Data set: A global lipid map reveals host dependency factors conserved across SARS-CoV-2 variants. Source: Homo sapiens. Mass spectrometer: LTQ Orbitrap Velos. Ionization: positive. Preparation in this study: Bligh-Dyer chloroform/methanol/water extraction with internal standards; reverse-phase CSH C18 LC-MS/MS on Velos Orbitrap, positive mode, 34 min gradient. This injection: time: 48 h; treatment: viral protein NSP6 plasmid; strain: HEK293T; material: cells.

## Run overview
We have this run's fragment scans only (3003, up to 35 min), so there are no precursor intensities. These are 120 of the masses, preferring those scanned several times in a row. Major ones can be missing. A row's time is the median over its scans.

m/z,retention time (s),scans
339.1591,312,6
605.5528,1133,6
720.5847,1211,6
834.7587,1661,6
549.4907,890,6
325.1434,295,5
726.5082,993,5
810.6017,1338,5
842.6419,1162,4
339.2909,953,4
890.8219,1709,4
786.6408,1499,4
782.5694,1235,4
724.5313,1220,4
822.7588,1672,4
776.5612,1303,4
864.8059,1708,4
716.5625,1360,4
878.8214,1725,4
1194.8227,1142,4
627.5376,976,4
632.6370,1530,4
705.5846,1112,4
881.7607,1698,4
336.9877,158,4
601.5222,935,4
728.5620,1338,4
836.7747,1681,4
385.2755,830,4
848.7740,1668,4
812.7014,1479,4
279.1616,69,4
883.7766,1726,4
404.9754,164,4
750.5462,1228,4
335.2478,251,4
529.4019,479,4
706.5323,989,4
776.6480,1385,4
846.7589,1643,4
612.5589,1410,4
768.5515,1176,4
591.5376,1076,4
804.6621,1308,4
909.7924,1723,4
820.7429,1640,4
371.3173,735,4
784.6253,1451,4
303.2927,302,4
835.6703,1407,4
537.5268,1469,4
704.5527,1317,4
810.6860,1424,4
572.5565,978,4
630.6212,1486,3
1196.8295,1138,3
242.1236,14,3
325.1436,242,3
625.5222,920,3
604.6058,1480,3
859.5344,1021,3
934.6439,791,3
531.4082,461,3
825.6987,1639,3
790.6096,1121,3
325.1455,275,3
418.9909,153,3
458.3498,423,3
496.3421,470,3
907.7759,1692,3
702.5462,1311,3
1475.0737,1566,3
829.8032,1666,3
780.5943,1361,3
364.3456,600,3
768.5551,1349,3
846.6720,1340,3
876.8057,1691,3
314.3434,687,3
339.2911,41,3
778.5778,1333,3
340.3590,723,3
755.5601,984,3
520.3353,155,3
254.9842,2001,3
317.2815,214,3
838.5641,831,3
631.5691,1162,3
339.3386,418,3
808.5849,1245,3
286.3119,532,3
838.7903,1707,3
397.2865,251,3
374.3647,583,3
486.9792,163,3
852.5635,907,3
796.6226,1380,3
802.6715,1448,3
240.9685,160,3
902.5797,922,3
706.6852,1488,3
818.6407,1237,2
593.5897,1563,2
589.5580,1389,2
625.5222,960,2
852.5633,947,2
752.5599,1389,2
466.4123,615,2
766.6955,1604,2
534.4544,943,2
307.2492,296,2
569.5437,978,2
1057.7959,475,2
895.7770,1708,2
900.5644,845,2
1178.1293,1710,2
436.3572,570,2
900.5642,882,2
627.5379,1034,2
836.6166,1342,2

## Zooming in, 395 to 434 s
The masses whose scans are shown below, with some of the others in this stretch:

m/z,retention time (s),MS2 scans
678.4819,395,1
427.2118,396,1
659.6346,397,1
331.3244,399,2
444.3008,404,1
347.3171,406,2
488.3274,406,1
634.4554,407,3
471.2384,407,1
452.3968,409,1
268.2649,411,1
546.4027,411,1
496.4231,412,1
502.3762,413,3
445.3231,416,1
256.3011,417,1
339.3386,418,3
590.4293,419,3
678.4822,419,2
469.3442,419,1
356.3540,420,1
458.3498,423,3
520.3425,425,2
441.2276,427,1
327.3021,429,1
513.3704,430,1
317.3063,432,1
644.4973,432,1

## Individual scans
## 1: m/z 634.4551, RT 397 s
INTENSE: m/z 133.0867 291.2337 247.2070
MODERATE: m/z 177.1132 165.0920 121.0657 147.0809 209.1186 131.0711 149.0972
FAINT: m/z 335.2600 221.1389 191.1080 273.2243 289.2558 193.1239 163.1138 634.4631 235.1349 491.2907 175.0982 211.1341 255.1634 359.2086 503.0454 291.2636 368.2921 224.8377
[M+NH4]+ of C33H60O10: Nonoxynol-9, CCCCCCCCCc1ccc(OCCOCCOCCOCCOCCOCCOCCOCCOCCO)cc1, or an isomer much like it. (p = 0.99). Likely class: Phenol ethers.
Candidates for C33H60O10 [M+NH4]+, with the chance of each:
- Nonoxynol-9, CCCCCCCCCc1ccc(OCCOCCOCCOCCOCCOCCOCCOCCOCCO)cc1 (0.38)
- CCC(C)CC(C)(CC)c1ccc(OCCOCCOCCOCCOCCOCCOCCOCCOCCO)cc1 (0.06)
- CCC(C)CCC(CC)c1ccc(OCCOCCOCCOCCOCCOCCOCCOCCOCCO)cc1 (0.05)
- CCCCCCC(C)(C)c1ccc(OCCOCCOCCOCCOCCOCCOCCOCCOCCO)cc1 (0.04)
- other (0.47)
Peaks:
- 121.0657 C8H9O+
- 131.0711 C6H11O3+
- 133.0867 C6H13O3+
- 147.0809 C10H11O+
- 149.0972 C10H13O+
- 165.0920 C10H13O2+
- 177.1132 C8H17O4+
- 191.1080 C12H15O2+
- 209.1186 C12H17O3+
- 221.1389 C10H21O5+
- 247.2070 C17H27O+
- 291.2337 C19H31O2+
- 335.2600 C21H35O3+
- 634.4631 C33H64NO10+ precursor

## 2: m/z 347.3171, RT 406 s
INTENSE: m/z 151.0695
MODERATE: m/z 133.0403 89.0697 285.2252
The ion is C20H43O4+. This scan alone may not settle the call. Much of the strong signal is not assigned to this ion.

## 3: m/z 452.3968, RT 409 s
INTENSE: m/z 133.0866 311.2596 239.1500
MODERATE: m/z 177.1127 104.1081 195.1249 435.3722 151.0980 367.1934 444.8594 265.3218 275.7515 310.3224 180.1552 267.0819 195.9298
Tentatively CCCCCCCCCCCCCCOCCOCCOCCOCCOCCO or a related isomer (C24H50O6, [M+NH4]+). (p = 0.52). Likely class: Organooxygen compounds.
Peaks:
- 151.0980 C6H15O4+
- 239.1500 C10H23O6+

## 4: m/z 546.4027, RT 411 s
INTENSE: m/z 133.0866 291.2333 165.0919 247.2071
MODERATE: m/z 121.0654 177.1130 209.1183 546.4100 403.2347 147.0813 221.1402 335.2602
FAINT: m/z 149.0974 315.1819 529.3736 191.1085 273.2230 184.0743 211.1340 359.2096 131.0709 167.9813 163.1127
Tentatively CCCCCCCCCc1ccc(OCCOCCOCCOCCOCCOCCOCCO)cc1 or a related isomer (C29H52O8, [M+NH4]+). (p = 0.51).
Candidates for C29H52O8 [M+NH4]+, with the chance of each:
- CCCCCCCCCc1ccc(OCCOCCOCCOCCOCCOCCOCCO)cc1 (0.21)
- CCCCCCC(C)(C)c1ccc(OCCOCCOCCOCCOCCOCCOCCO)cc1 (0.17)
- other (0.62)
Peaks:
- 121.0654 C8H9O+
- 147.0813 C10H11O+
- 149.0974 C10H13O+
- 165.0919 C10H13O2+
- 191.1085 C12H15O2+
- 209.1183 C12H17O3+
- 247.2071 C17H27O+
- 291.2333 C19H31O2+
- 315.1819 C16H27O6+
- 403.2347 C20H35O8+

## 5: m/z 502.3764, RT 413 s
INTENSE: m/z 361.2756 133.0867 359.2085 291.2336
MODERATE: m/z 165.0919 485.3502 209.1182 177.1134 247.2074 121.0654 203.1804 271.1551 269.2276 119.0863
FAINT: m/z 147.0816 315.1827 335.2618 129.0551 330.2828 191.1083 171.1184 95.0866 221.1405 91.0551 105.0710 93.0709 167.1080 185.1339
The ion is C27H52NO7+. (p = 0.95).
Peaks:
- 119.0863 C9H11+
- 121.0654 C8H9O+
- 129.0551 C6H9O3+
- 147.0816 C10H11O+
- 165.0919 C10H13O2+
- 203.1804 C15H23+
- 209.1182 C12H17O3+
- 247.2074 C17H27O+
- 269.2276 C20H29+
- 271.1551 C14H23O5+
- 315.1827 C16H27O6+
- 359.2085 C18H31O7+
- 485.3502 C27H49O7+ loss of NH3

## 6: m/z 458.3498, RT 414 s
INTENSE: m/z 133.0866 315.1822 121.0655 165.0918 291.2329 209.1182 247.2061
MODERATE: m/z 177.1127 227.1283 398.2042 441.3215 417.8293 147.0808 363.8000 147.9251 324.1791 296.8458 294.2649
Likely formula C25H44O6 ([M+NH4]+, ion C25H48NO6+). (p = 0.99).
Candidates for C25H44O6 [M+NH4]+, with the chance of each:
- CCCCCCC(C)(C)c1ccc(OCCOCCOCCOCCOCCO)cc1 (0.43)
- CCCCCCCCCc1ccc(OCCOCCOCCOCCOCCO)cc1 (0.11)
- CCCCCC(C)(CC)c1ccc(OCCOCCOCCOCCOCCO)cc1 (0.04)
- CCC(C)CCC(CC)c1ccc(OCCOCCOCCOCCOCCO)cc1 (0.04)
- other (0.38)
Peaks:
- 121.0655 C8H9O+
- 147.0808 C10H11O+
- 165.0918 C10H13O2+
- 209.1182 C12H17O3+
- 227.1283 C12H19O4+
- 247.2061 C17H27O+
- 315.1822 C16H27O6+

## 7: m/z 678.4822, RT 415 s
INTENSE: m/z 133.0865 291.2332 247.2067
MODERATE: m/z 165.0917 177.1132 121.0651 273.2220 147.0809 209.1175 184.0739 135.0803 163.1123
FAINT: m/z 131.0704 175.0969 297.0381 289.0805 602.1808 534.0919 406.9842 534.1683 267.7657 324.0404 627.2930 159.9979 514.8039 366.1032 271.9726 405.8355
Tentatively CCCCCCCCCc1ccc(OCCOCCOCCOCCOCCOCCOCCOCCOCCOCCO)cc1 or a related isomer (C35H64O11, [M+NH4]+). (p = 0.52).
Candidates for C35H64O11 [M+NH4]+, with the chance of each:
- CCCCCCCCCc1ccc(OCCOCCOCCOCCOCCOCCOCCOCCOCCOCCO)cc1 (0.34)
- CC(C)CC(C)CC(C)c1ccc(OCCOCCOCCOCCOCCOCCOCCOCCOCCOCCO)cc1 (0.06)
- CCC(C)CCC(CC)c1ccc(OCCOCCOCCOCCOCCOCCOCCOCCOCCOCCO)cc1 (0.06)
- CCCCCCC(C)(C)c1ccc(OCCOCCOCCOCCOCCOCCOCCOCCOCCOCCO)cc1 (0.04)
- CC(C)CCCCCCc1ccc(OCCOCCOCCOCCOCCOCCOCCOCCOCCOCCO)cc1 (0.03)
- other (0.47)
Peaks:
- 121.0651 C8H9O+
- 131.0704 C6H11O3+
- 133.0865 C6H13O3+
- 135.0803 C9H11O+
- 147.0809 C10H11O+
- 163.1123 C11H15O+
- 165.0917 C10H13O2+
- 175.0969 C8H15O4+
- 177.1132 C8H17O4+
- 209.1175 C12H17O3+
- 247.2067 C17H27O+
- 273.2220 C19H29O+
- 291.2332 C19H31O2+

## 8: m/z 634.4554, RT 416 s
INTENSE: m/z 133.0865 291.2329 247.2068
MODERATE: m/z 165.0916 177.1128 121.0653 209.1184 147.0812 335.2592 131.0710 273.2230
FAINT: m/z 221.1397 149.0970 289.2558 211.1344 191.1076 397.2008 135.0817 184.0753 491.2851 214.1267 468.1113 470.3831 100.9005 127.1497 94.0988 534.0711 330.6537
[M+NH4]+ of C33H60O10: Nonoxynol-9, CCCCCCCCCc1ccc(OCCOCCOCCOCCOCCOCCOCCOCCOCCO)cc1, or an isomer much like it. (p = 0.99).
Candidates for C33H60O10 [M+NH4]+, with the chance of each:
- Nonoxynol-9, CCCCCCCCCc1ccc(OCCOCCOCCOCCOCCOCCOCCOCCOCCO)cc1 (0.37)
- CCC(C)CC(C)(CC)c1ccc(OCCOCCOCCOCCOCCOCCOCCOCCOCCO)cc1 (0.06)
- CCC(C)CCC(CC)c1ccc(OCCOCCOCCOCCOCCOCCOCCOCCOCCO)cc1 (0.05)
- CCCCCCC(C)(C)c1ccc(OCCOCCOCCOCCOCCOCCOCCOCCOCCO)cc1 (0.04)
- other (0.48)
Peaks:
- 121.0653 C8H9O+
- 131.0710 C6H11O3+
- 133.0865 C6H13O3+
- 147.0812 C10H11O+
- 149.0970 C10H13O+
- 165.0916 C10H13O2+
- 177.1128 C8H17O4+
- 209.1184 C12H17O3+
- 221.1397 C10H21O5+
- 247.2068 C17H27O+
- 273.2230 C19H29O+
- 291.2329 C19H31O2+
- 335.2592 C21H35O3+

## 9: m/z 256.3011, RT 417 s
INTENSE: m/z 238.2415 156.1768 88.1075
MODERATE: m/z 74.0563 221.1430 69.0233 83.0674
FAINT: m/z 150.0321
Best ion formula, uncertain: C17H38N+. Much of the strong signal is not assigned to this ion.

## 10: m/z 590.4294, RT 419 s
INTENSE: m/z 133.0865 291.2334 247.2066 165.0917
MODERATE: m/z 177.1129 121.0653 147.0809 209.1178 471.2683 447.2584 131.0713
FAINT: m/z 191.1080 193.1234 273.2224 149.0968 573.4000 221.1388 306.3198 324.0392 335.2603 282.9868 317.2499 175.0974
Tentatively CCCCCCCCCc1ccc(OCCOCCOCCOCCOCCOCCOCCOCCO)cc1 or a related isomer (C31H56O9, [M+NH4]+). (p = 0.52).
Candidates for C31H56O9 [M+NH4]+, with the chance of each:
- CCCCCCCCCc1ccc(OCCOCCOCCOCCOCCOCCOCCOCCO)cc1 (0.29)
- CCC(C)CCC(CC)c1ccc(OCCOCCOCCOCCOCCOCCOCCOCCO)cc1 (0.04)
- CCCCCCC(C)(C)c1ccc(OCCOCCOCCOCCOCCOCCOCCOCCO)cc1 (0.04)
- CCCCC(CCCC)c1ccc(OCCOCCOCCOCCOCCOCCOCCOCCO)cc1 (0.03)
- other (0.60)
Peaks:
- 121.0653 C8H9O+
- 131.0713 C6H11O3+
- 147.0809 C10H11O+
- 149.0968 C10H13O+
- 165.0917 C10H13O2+
- 191.1080 C12H15O2+
- 193.1234 C12H17O2+
- 209.1178 C12H17O3+
- 247.2066 C17H27O+
- 273.2224 C19H29O+
- 291.2334 C19H31O2+

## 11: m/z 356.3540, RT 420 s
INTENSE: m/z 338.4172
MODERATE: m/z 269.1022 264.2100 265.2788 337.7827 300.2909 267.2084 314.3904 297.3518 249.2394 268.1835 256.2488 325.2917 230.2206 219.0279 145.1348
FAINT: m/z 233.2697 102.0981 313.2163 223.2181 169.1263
Likely formula C22H45NO2 ([M+H]+, ion C22H46NO2+). Much of the strong signal is not assigned to this ion.

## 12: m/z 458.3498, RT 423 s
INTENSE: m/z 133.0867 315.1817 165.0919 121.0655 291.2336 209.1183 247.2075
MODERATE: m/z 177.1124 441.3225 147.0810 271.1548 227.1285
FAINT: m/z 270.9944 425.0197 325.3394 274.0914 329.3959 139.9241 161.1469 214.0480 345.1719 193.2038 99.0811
Likely formula C25H44O6 ([M+NH4]+, ion C25H48NO6+). (p = 1.00).
Candidates for C25H44O6 [M+NH4]+, with the chance of each:
- CCCCCCC(C)(C)c1ccc(OCCOCCOCCOCCOCCO)cc1 (0.43)
- CCCCCCCCCc1ccc(OCCOCCOCCOCCOCCO)cc1 (0.11)
- CCCCCC(C)(CC)c1ccc(OCCOCCOCCOCCOCCO)cc1 (0.04)
- CCC(C)CCC(CC)c1ccc(OCCOCCOCCOCCOCCO)cc1 (0.04)
- other (0.38)
Peaks:
- 121.0655 C8H9O+
- 147.0810 C10H11O+
- 165.0919 C10H13O2+
- 209.1183 C12H17O3+
- 227.1285 C12H19O4+
- 247.2075 C17H27O+
- 271.1548 C14H23O5+
- 315.1817 C16H27O6+
- 441.3225 C25H45O6+ loss of NH3

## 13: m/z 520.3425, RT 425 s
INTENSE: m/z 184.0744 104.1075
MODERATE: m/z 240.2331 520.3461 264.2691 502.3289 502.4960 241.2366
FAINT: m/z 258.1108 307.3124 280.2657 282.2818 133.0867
Lipid: LPC 18:2 (C26H50NO7P, [M+H]+).
Peaks:
- 104.1075 C5H14NO+
- 184.0744 C5H15NO4P+
- 240.2331 C15H30NO+
- 520.3461 C26H51NO7P+ precursor

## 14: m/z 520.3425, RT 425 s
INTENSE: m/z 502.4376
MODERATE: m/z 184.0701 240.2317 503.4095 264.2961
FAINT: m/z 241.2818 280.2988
Best ion formula, uncertain: C26H51NO7P+. Much of the strong signal is not assigned to this ion.

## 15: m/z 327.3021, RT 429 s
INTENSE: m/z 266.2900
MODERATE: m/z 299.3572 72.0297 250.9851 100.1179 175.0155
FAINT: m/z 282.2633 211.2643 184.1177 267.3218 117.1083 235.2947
Best ion formula, uncertain: C19H39N2O2+. Much of the strong signal is not assigned to this ion.

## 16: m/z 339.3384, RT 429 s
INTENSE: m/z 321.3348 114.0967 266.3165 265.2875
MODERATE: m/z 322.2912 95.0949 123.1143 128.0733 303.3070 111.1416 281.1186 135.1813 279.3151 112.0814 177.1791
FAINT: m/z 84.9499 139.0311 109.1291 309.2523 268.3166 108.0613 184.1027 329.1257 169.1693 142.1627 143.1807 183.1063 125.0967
Best ion formula, uncertain: C21H43N2O+. This scan alone may not settle the call. Much of the strong signal is not assigned to this ion.

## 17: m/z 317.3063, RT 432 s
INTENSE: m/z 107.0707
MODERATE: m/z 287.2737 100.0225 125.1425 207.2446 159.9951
Best ion formula, uncertain: C19H41O3+. (p = 0.72).
Peaks:
- 107.0707 C4H11O3+

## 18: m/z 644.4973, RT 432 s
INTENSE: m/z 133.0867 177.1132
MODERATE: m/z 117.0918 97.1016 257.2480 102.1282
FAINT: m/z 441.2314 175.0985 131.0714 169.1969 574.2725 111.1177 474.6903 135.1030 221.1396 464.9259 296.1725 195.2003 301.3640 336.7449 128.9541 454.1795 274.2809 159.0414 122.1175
Tentatively CCCCCCCCCCCCOCCOCCOCCOCCOCCOCCOCCOCCOCCOCCO or a related isomer (C32H66O11, [M+NH4]+). (p = 0.68). Likely class: Organooxygen compounds.
Peaks:
- 97.1016 C7H13+
- 117.0918 C6H13O2+
- 131.0714 C6H11O3+
- 133.0867 C6H13O3+
- 175.0985 C8H15O4+
- 177.1132 C8H17O4+
- 257.2480 C16H33O2+

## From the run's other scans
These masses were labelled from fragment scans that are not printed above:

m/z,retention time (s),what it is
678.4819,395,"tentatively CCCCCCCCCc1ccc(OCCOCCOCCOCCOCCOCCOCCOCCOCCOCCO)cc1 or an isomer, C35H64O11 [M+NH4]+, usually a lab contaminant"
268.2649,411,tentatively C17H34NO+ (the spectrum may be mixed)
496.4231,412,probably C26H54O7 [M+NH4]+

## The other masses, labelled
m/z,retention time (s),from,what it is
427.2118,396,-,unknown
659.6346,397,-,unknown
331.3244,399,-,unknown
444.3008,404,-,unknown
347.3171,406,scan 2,probably C20H43O4+ (the spectrum may be mixed)
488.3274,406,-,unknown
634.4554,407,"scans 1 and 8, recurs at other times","Nonoxynol-9 or an isomer, C33H60O10 [M+NH4]+, usually a lab contaminant (perhaps background, or a peak's tail)"
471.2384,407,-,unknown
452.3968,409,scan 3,"tentatively CCCCCCCCCCCCCCOCCOCCOCCOCCOCCO or an isomer, C24H50O6 [M+NH4]+, usually a lab contaminant"
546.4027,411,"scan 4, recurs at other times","tentatively CCCCCCCCCc1ccc(OCCOCCOCCOCCOCCOCCOCCO)cc1 or an isomer, C29H52O8 [M+NH4]+, usually a lab contaminant (perhaps background, or a peak's tail)"
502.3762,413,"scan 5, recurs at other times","C27H52NO7+ (perhaps background, or a peak's tail)"
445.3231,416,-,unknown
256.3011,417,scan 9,tentatively C17H38N+ (the spectrum may be mixed)
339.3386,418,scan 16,tentatively C21H43N2O+ (the spectrum may be mixed)
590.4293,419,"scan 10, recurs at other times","tentatively CCCCCCCCCc1ccc(OCCOCCOCCOCCOCCOCCOCCOCCO)cc1 or an isomer, C31H56O9 [M+NH4]+, usually a lab contaminant (perhaps background, or a peak's tail)"
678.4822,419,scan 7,"tentatively CCCCCCCCCc1ccc(OCCOCCOCCOCCOCCOCCOCCOCCOCCOCCO)cc1 or an isomer, C35H64O11 [M+NH4]+, usually a lab contaminant"
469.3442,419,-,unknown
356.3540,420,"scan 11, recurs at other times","probably C22H45NO2 [M+H]+ (the spectrum may be mixed) (perhaps background, or a peak's tail)"
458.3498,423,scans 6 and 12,probably C25H44O6 [M+NH4]+
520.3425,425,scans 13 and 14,"LPC 18:2, C26H50NO7P [M+H]+"
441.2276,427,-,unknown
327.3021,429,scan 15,tentatively C19H39N2O2+ (the spectrum may be mixed)
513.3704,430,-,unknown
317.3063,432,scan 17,tentatively C19H41O3+
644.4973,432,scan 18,"tentatively CCCCCCCCCCCCOCCOCCOCCOCCOCCOCCOCCOCCOCCOCCO or an isomer, C32H66O11 [M+NH4]+, usually a lab contaminant"